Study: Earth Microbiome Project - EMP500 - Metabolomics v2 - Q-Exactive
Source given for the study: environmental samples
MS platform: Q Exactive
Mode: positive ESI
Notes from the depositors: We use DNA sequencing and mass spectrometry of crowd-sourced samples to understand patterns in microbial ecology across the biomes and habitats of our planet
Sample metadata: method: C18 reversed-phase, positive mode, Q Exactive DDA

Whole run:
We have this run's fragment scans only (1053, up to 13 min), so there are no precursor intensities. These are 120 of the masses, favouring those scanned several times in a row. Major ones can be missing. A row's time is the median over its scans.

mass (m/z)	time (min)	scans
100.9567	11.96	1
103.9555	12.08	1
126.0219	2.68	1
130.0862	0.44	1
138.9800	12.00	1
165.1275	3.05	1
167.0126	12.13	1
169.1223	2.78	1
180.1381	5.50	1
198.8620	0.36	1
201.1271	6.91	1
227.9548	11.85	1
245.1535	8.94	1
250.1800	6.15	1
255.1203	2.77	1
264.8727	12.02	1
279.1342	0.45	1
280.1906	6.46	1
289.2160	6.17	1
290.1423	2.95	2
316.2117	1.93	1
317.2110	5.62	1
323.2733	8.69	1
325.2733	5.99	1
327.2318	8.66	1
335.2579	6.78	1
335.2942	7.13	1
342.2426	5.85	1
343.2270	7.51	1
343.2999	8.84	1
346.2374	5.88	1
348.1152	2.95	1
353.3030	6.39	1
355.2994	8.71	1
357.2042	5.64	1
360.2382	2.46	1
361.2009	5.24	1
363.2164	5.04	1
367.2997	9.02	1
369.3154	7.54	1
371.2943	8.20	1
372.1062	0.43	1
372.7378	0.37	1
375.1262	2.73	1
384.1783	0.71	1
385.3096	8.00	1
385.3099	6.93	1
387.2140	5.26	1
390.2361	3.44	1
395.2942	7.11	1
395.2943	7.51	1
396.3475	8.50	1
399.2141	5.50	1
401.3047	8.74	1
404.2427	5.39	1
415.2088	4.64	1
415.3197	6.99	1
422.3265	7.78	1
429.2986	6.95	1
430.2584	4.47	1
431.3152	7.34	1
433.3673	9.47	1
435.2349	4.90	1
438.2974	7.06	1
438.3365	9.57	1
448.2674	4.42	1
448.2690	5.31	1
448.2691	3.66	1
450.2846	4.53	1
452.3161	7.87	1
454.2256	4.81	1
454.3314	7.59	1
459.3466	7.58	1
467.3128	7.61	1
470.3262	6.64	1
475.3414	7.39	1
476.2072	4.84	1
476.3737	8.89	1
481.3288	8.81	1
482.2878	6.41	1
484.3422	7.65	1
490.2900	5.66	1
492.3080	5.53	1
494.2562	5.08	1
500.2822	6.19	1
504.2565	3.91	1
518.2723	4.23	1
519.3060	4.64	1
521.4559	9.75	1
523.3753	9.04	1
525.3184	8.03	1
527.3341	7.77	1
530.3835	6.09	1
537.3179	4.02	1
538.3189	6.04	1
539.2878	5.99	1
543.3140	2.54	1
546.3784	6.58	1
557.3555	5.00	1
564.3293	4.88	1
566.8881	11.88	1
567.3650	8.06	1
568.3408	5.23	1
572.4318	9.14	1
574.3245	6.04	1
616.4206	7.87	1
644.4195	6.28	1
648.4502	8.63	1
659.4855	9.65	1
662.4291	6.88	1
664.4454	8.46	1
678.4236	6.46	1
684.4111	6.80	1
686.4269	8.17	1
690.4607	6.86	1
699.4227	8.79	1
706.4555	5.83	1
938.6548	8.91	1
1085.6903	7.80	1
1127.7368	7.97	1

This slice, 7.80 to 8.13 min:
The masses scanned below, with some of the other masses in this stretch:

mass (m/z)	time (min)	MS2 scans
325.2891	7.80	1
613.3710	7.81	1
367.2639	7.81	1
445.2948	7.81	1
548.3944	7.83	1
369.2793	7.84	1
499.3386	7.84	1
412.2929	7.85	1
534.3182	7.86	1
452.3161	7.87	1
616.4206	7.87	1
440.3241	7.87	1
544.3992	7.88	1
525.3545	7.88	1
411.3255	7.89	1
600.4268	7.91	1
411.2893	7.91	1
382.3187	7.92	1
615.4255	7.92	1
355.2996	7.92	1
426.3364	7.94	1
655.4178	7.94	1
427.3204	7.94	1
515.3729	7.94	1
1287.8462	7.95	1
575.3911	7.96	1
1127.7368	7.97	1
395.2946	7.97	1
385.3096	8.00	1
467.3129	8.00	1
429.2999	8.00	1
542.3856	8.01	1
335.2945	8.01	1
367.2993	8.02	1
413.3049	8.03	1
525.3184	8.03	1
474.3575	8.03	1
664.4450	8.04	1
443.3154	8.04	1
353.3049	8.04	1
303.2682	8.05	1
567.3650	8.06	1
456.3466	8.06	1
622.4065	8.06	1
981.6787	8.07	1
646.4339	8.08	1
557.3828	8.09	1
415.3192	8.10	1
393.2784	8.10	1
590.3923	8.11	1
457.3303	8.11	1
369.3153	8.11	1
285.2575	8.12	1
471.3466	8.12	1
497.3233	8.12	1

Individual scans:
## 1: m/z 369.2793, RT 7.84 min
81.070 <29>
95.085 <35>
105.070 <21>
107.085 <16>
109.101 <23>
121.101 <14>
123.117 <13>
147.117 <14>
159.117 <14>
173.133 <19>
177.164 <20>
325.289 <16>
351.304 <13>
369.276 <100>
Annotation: Mass differences fit CO2 to 325.289. Candidate ion formulas, none certain: C25H37O2+, score 0.56. Assuming C25H37O2+: peaks explained: 325.289 C24H37+, 177.164 C13H21+, 173.133 C13H17+, 159.117 C12H15+, 147.117 C11H15+, 109.101 C8H13+, 107.085 C8H11+, 105.070 C8H9+, 95.085 C7H11+, 81.070 C6H9+. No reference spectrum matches.

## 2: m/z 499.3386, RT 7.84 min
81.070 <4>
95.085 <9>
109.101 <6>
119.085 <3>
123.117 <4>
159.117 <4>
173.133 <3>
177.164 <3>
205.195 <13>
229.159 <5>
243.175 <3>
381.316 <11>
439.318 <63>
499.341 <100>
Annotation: C29H48NaO5+; most likely C29H48O5 as [M+Na]+. No structure assigned. Estimated probability 1.00. Class: Prenol lipids.
Assigned peaks:
  499.341 C29H48NaO5+ precursor
  439.318 C27H44NaO3+ loss of C2H4O2
  381.316 C27H41O+
  243.175 C17H23O+
  229.159 C16H21O+
  205.195 C15H25+
  177.164 C13H21+
  173.133 C13H17+
  159.117 C12H15+
  119.085 C9H11+
  109.101 C8H13+
  95.085 C7H11+
  81.070 C6H9+

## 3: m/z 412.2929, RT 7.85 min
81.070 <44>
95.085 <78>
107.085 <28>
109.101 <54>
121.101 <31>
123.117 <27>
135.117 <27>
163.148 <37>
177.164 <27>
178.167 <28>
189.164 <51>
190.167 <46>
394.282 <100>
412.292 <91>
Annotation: Ion formula probably C27H39O3+. What was isolated is the M+1 isotope of that ion. Estimated probability 0.87.

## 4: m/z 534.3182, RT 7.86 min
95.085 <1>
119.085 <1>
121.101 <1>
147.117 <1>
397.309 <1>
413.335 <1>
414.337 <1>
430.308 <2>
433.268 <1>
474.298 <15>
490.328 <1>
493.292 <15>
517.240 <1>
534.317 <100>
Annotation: Mass differences fit C2H4O2 to 474.298. Fragments with one fitting formula: 147.117 C11H15+. No formula scored well. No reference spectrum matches.

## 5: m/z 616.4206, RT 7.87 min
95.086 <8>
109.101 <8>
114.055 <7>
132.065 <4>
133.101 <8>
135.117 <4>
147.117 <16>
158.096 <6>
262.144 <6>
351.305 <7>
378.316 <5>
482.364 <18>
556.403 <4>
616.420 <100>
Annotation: Ion formula C36H58NO7+; adduct and structure open. Estimated probability 0.93.
Assigned peaks:
  616.420 C36H58NO7+ precursor
  482.364 C31H48NO3+
  378.316 C27H40N+
  351.305 C26H39+
  262.144 C15H20NO3+
  158.096 C11H12N+
  147.117 C11H15+
  132.065 C5H10NO3+
  114.055 C5H8NO2+
  109.101 C8H13+
  95.086 C7H11+

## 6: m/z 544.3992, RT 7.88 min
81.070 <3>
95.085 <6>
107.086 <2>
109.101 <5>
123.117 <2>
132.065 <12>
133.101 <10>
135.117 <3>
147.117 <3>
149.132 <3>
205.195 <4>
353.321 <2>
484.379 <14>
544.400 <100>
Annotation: Ion formula C33H54NO5+; adduct and structure open. Estimated probability 0.99.
Assigned peaks:
  544.400 C33H54NO5+ precursor
  484.379 C31H50NO3+ loss of C2H4O2
  353.321 C26H41+
  205.195 C15H25+
  149.132 C11H17+
  147.117 C11H15+
  132.065 C5H10NO3+
  109.101 C8H13+
  107.086 C8H11+
  95.085 C7H11+
  81.070 C6H9+

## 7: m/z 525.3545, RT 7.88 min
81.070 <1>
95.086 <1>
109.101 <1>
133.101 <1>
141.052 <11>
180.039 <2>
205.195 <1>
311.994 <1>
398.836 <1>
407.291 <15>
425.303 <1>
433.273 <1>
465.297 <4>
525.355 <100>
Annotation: C31H50NaO5+; most likely C31H50O5 as [M+Na]+. No structure assigned. Estimated probability 0.92.
Assigned peaks:
  525.355 C31H50NaO5+ precursor
  465.297 C28H42NaO4+ loss of C3H8O
  425.303 C26H42NaO3+
  407.291 C26H40NaO2+
  205.195 C15H25+
  141.052 C5H10NaO3+
  109.101 C8H13+
  95.086 C7H11+

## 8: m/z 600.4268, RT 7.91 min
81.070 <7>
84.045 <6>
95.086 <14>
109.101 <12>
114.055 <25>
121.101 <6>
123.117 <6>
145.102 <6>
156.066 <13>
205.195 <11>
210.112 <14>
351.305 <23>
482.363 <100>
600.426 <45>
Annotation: Ion formula C36H58NO6+; adduct and structure open. Estimated probability 0.98.
Assigned peaks:
  600.426 C36H58NO6+ precursor
  482.363 C31H48NO3+
  351.305 C26H39+
  210.112 C11H16NO3+
  205.195 C15H25+
  156.066 C7H10NO3+
  145.102 C11H13+
  114.055 C5H8NO2+
  109.101 C8H13+
  95.086 C7H11+
  84.045 C4H6NO+
  81.070 C6H9+

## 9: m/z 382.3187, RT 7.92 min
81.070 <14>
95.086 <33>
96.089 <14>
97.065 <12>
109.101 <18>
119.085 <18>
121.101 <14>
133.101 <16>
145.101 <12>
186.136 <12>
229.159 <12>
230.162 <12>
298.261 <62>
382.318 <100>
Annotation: Ion formula probably C27H41O+. What was isolated is the M+1 isotope of that ion. Estimated probability 0.57.

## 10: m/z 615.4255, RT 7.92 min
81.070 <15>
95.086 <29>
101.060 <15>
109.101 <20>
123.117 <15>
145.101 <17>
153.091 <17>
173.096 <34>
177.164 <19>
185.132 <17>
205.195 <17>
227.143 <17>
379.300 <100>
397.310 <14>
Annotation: C37H59O7+; most likely C37H58O7 as [M+H]+. No structure assigned. Estimated probability 0.81. Class: Prenol lipids.
Assigned peaks:
  397.310 C27H41O2+
  379.300 C27H39O+
  227.143 C16H19O+
  205.195 C15H25+
  185.132 C14H17+
  177.164 C13H21+
  173.096 C12H13O+
  153.091 C9H13O2+
  145.101 C11H13+
  109.101 C8H13+
  101.060 C5H9O2+
  95.086 C7H11+
  81.070 C6H9+

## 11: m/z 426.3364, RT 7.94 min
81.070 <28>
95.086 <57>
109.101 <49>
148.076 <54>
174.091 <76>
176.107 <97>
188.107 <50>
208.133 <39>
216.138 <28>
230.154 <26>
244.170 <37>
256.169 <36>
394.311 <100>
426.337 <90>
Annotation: Ion formula probably C28H44NO2+. Estimated probability 0.61.
Assigned peaks:
  426.337 C28H44NO2+ precursor
  394.311 C27H40NO+ loss of CH4O
  256.169 C17H22NO+
  244.170 C16H22NO+
  230.154 C15H20NO+
  216.138 C14H18NO+
  208.133 C12H18NO2+
  188.107 C12H14NO+
  176.107 C11H14NO+
  174.091 C11H12NO+
  148.076 C9H10NO+
  109.101 C8H13+
  95.086 C7H11+
  81.070 C6H9+

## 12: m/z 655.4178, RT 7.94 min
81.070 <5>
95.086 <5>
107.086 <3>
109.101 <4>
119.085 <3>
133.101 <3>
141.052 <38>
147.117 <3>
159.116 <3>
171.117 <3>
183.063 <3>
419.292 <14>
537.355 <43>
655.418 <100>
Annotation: C37H60NaO8+; most likely C37H60O8 as [M+Na]+. No structure assigned. Estimated probability 0.97. Class: Prenol lipids.
Assigned peaks:
  655.418 C37H60NaO8+ precursor
  537.355 C32H50NaO5+
  419.292 C27H40NaO2+
  183.063 C7H12NaO4+
  171.117 C13H15+
  159.116 C12H15+
  147.117 C11H15+
  141.052 C5H10NaO3+
  119.085 C9H11+
  109.101 C8H13+
  107.086 C8H11+
  95.086 C7H11+
  81.070 C6H9+

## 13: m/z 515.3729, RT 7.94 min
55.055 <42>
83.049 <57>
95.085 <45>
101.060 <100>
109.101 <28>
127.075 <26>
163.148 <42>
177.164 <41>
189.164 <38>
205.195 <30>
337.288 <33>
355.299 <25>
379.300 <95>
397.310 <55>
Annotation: Ion formula C32H51O5+; adduct and structure open. Estimated probability 1.00.
Assigned peaks:
  397.310 C27H41O2+
  379.300 C27H39O+
  355.299 C25H39O+
  337.288 C25H37+
  205.195 C15H25+
  189.164 C14H21+
  177.164 C13H21+
  163.148 C12H19+
  127.075 C7H11O2+
  109.101 C8H13+
  101.060 C5H9O2+
  95.085 C7H11+
  83.049 C5H7O+
  55.055 C4H7+

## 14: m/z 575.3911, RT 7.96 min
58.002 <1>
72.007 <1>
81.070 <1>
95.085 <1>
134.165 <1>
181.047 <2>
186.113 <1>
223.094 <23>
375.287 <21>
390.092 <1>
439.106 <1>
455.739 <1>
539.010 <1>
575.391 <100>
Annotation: Ion formula probably C32H56NaO7+. Another ion of the same compound would help confirm this. Estimated probability 0.62.
Assigned peaks:
  575.391 C32H56NaO7+ precursor
  375.287 C22H40NaO3+
  223.094 C10H16NaO4+
  181.047 C7H10NaO4+
  95.085 C7H11+

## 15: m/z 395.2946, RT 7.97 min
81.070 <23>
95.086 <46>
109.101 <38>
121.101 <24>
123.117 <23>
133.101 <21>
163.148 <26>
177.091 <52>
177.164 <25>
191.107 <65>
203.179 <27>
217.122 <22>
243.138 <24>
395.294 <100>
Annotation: Ion formula C27H39O2+; adduct and structure open. Estimated probability 0.98.
Assigned peaks:
  395.294 C27H39O2+ precursor
  243.138 C16H19O2+
  217.122 C14H17O2+
  203.179 C15H23+
  191.107 C12H15O2+
  177.164 C13H21+
  177.091 C11H13O2+
  163.148 C12H19+
  109.101 C8H13+
  95.086 C7H11+
  81.070 C6H9+

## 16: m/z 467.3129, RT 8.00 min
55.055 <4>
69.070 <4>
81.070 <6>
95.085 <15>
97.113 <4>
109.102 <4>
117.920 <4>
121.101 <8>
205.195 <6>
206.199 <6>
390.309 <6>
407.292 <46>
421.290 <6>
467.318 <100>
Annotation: Mass differences fit C2H4O2 to 407.292. Candidate ion formulas, none certain: C23H48O7P+, score 0.63; C28H44NaO4+, score 0.13. If right, neutral C23H47O7P, [M+H]+. Assuming C23H48O7P+: fragment formulas: 407.292 C21H44O5P+, 205.195 C15H25+, 109.102 C8H13+, 95.085 C7H11+, 81.070 C6H9+, 69.070 C5H9+, 55.055 C4H7+. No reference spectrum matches.

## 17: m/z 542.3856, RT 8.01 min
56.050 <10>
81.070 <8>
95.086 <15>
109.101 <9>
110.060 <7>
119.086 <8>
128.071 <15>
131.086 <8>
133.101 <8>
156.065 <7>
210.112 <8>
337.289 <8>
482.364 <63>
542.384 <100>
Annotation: Mass differences fit C2H4O2 to 482.364. Fragments with one fitting formula: 156.065 C7H10NO3+, 131.086 C10H11+, 128.071 C6H10NO2+, 119.086 C9H11+, 110.060 C6H8NO+, 109.101 C8H13+, 95.086 C7H11+, 81.070 C6H9+. No formula scored well. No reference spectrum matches.

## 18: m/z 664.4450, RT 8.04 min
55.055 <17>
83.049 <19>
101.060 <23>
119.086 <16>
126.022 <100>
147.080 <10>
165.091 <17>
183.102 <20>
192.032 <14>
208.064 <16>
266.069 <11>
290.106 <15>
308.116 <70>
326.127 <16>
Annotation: Fragments with one fitting formula: 165.091 C10H13O2+, 119.086 C9H11+, 101.060 C5H9O2+, 83.049 C5H7O+. Candidate ion formulas, none certain: C34H66NO9S+, score 0.09. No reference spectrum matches.

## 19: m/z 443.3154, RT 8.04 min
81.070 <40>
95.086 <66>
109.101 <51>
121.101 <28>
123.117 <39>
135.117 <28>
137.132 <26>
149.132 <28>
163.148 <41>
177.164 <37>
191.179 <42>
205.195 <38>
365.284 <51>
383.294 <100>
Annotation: Ion formula C28H43O4+; adduct and structure open. Estimated probability 1.00.
Assigned peaks:
  383.294 C26H39O2+ loss of C2H4O2
  365.284 C26H37O+ loss of C2H6O3
  205.195 C15H25+
  191.179 C14H23+
  177.164 C13H21+
  163.148 C12H19+
  149.132 C11H17+
  137.132 C10H17+
  109.101 C8H13+
  95.086 C7H11+
  81.070 C6H9+

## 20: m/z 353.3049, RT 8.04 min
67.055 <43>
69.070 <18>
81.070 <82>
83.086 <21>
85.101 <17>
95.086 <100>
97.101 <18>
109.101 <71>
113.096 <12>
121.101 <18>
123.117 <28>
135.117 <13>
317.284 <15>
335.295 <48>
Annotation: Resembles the [M+H-H2O]+ spectrum of FA 18:1;O2 (m/z 297.2424); the precursor differs by +C4H8. That gives C22H41O3+. Suggests C4H8 more (longer chain). The formula is firmer than the structure.
Assigned peaks:
  335.295 C22H39O2+ loss of H2O
  317.284 C22H37O+ loss of 2 H2O
  113.096 C7H13O+
  109.101 C8H13+
  97.101 C7H13+
  95.086 C7H11+
  83.086 C6H11+
  81.070 C6H9+
  69.070 C5H9+
  67.055 C5H7+

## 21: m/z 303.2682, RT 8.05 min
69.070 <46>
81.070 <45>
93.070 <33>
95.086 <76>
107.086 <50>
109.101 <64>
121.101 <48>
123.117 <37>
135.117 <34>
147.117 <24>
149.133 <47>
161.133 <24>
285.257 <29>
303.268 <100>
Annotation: Ion formula C21H35O+; adduct and structure open. Estimated probability 1.00.
Assigned peaks:
  303.268 C21H35O+ precursor
  285.257 C21H33+ loss of H2O
  161.133 C12H17+
  149.133 C11H17+
  147.117 C11H15+
  109.101 C8H13+
  107.086 C8H11+
  95.086 C7H11+
  93.070 C7H9+
  81.070 C6H9+
  69.070 C5H9+

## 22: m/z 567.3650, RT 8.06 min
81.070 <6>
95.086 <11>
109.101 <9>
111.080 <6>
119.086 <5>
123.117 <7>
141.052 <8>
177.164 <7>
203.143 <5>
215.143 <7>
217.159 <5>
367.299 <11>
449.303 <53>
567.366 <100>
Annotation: C33H52NaO6+; most likely C33H52O6 as [M+Na]+. No structure assigned. Estimated probability 0.99.
Assigned peaks:
  567.366 C33H52NaO6+ precursor
  449.303 C28H42NaO3+
  367.299 C26H39O+
  217.159 C15H21O+
  215.143 C15H19O+
  203.143 C14H19O+
  177.164 C13H21+
  141.052 C5H10NaO3+
  119.086 C9H11+
  111.080 C7H11O+
  109.101 C8H13+
  95.086 C7H11+
  81.070 C6H9+

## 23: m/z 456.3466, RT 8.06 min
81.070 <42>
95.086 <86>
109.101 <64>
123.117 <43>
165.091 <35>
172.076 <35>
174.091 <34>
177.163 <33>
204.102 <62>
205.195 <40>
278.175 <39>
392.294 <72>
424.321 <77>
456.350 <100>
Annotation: C29H46NO3+; most likely C29H45NO3 as [M+H]+. No structure assigned. Estimated probability 0.75.
Assigned peaks:
  456.350 C29H46NO3+ precursor
  424.321 C28H42NO2+ loss of CH4O
  392.294 C27H38NO+
  278.175 C16H24NO3+
  205.195 C15H25+
  204.102 C12H14NO2+
  177.163 C13H21+
  174.091 C11H12NO+
  172.076 C11H10NO+
  165.091 C10H13O2+
  109.101 C8H13+
  95.086 C7H11+
  81.070 C6H9+

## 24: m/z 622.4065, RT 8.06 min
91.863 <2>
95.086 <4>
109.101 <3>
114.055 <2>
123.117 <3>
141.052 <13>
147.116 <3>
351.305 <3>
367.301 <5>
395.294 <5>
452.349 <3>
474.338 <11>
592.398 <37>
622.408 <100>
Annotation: Fragments with one fitting formula: 147.116 C11H15+, 114.055 C5H8NO2+, 109.101 C8H13+, 95.086 C7H11+. No formula scored well. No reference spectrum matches.

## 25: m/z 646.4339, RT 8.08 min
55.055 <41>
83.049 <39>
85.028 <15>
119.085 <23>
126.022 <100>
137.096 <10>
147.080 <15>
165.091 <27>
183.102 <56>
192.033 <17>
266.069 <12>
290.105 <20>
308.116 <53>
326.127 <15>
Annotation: Fragments with one fitting formula: 165.091 C10H13O2+, 137.096 C9H13O+, 119.085 C9H11+, 85.028 C4H5O2+, 83.049 C5H7O+. Candidate ion formulas, none certain: C34H64NO8S+, score 0.11. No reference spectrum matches.

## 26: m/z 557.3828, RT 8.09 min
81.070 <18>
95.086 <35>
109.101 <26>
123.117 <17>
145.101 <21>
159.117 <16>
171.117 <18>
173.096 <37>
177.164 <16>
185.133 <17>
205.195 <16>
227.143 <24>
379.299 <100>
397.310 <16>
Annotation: C34H53O6+; most likely C34H52O6 as [M+H]+. No structure assigned. Estimated probability 0.82. Class: Prenol lipids.
Assigned peaks:
  397.310 C27H41O2+
  379.299 C27H39O+
  227.143 C16H19O+
  205.195 C15H25+
  185.133 C14H17+
  177.164 C13H21+
  173.096 C12H13O+
  171.117 C13H15+
  159.117 C12H15+
  145.101 C11H13+
  109.101 C8H13+
  95.086 C7H11+
  81.070 C6H9+

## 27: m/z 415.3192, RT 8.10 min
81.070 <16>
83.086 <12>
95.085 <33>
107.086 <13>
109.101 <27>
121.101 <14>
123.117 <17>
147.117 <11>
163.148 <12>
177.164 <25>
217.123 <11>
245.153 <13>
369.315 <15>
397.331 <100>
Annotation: Ion formula probably C27H43O3+. This scan alone may not settle the call. Estimated probability 0.88.
Assigned peaks:
  369.315 C26H41O+ loss of CH2O2
  245.153 C16H21O2+
  217.123 C14H17O2+
  177.164 C13H21+
  163.148 C12H19+
  147.117 C11H15+
  109.101 C8H13+
  107.086 C8H11+
  95.085 C7H11+
  83.086 C6H11+
  81.070 C6H9+

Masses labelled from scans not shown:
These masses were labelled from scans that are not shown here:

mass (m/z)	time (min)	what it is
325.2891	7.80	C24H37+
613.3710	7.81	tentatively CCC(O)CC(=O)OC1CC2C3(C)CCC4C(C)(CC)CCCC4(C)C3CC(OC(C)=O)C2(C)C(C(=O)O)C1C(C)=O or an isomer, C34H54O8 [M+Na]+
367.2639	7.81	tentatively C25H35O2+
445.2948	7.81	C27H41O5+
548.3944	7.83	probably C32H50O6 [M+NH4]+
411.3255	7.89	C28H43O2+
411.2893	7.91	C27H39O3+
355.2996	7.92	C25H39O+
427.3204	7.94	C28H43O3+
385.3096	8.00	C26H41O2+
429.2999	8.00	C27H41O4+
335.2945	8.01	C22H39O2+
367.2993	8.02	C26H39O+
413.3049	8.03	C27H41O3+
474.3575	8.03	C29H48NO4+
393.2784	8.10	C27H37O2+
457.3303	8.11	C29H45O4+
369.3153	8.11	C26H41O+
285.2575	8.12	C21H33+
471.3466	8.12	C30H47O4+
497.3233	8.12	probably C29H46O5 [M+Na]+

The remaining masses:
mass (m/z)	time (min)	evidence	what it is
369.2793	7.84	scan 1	unassigned
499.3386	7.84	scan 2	probably C29H48O5 [M+Na]+
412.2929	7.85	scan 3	perhaps an isotope peak of C27H39O3+
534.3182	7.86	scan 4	unassigned
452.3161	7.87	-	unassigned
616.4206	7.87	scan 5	C36H58NO7+
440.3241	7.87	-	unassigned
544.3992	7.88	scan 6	C33H54NO5+
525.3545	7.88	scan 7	probably C31H50O5 [M+Na]+
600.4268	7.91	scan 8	C36H58NO6+
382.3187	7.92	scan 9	perhaps an isotope peak of C27H41O+
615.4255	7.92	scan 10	probably C37H58O7 [M+H]+
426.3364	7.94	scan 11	tentatively C28H44NO2+
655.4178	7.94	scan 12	probably C37H60O8 [M+Na]+
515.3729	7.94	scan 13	C32H51O5+
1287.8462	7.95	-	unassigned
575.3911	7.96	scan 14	tentatively C32H56NaO7+
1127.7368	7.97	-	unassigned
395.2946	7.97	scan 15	C27H39O2+
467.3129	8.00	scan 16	unassigned
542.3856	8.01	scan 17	unassigned
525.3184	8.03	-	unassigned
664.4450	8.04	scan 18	unassigned
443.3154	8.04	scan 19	C28H43O4+
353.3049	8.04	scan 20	C22H41O3+
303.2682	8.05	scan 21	C21H35O+
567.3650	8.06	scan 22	probably C33H52O6 [M+Na]+
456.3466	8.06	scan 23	probably C29H45NO3 [M+H]+
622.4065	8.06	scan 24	unassigned
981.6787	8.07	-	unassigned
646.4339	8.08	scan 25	unassigned
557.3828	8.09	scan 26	probably C34H52O6 [M+H]+
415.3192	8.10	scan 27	tentatively C27H43O3+
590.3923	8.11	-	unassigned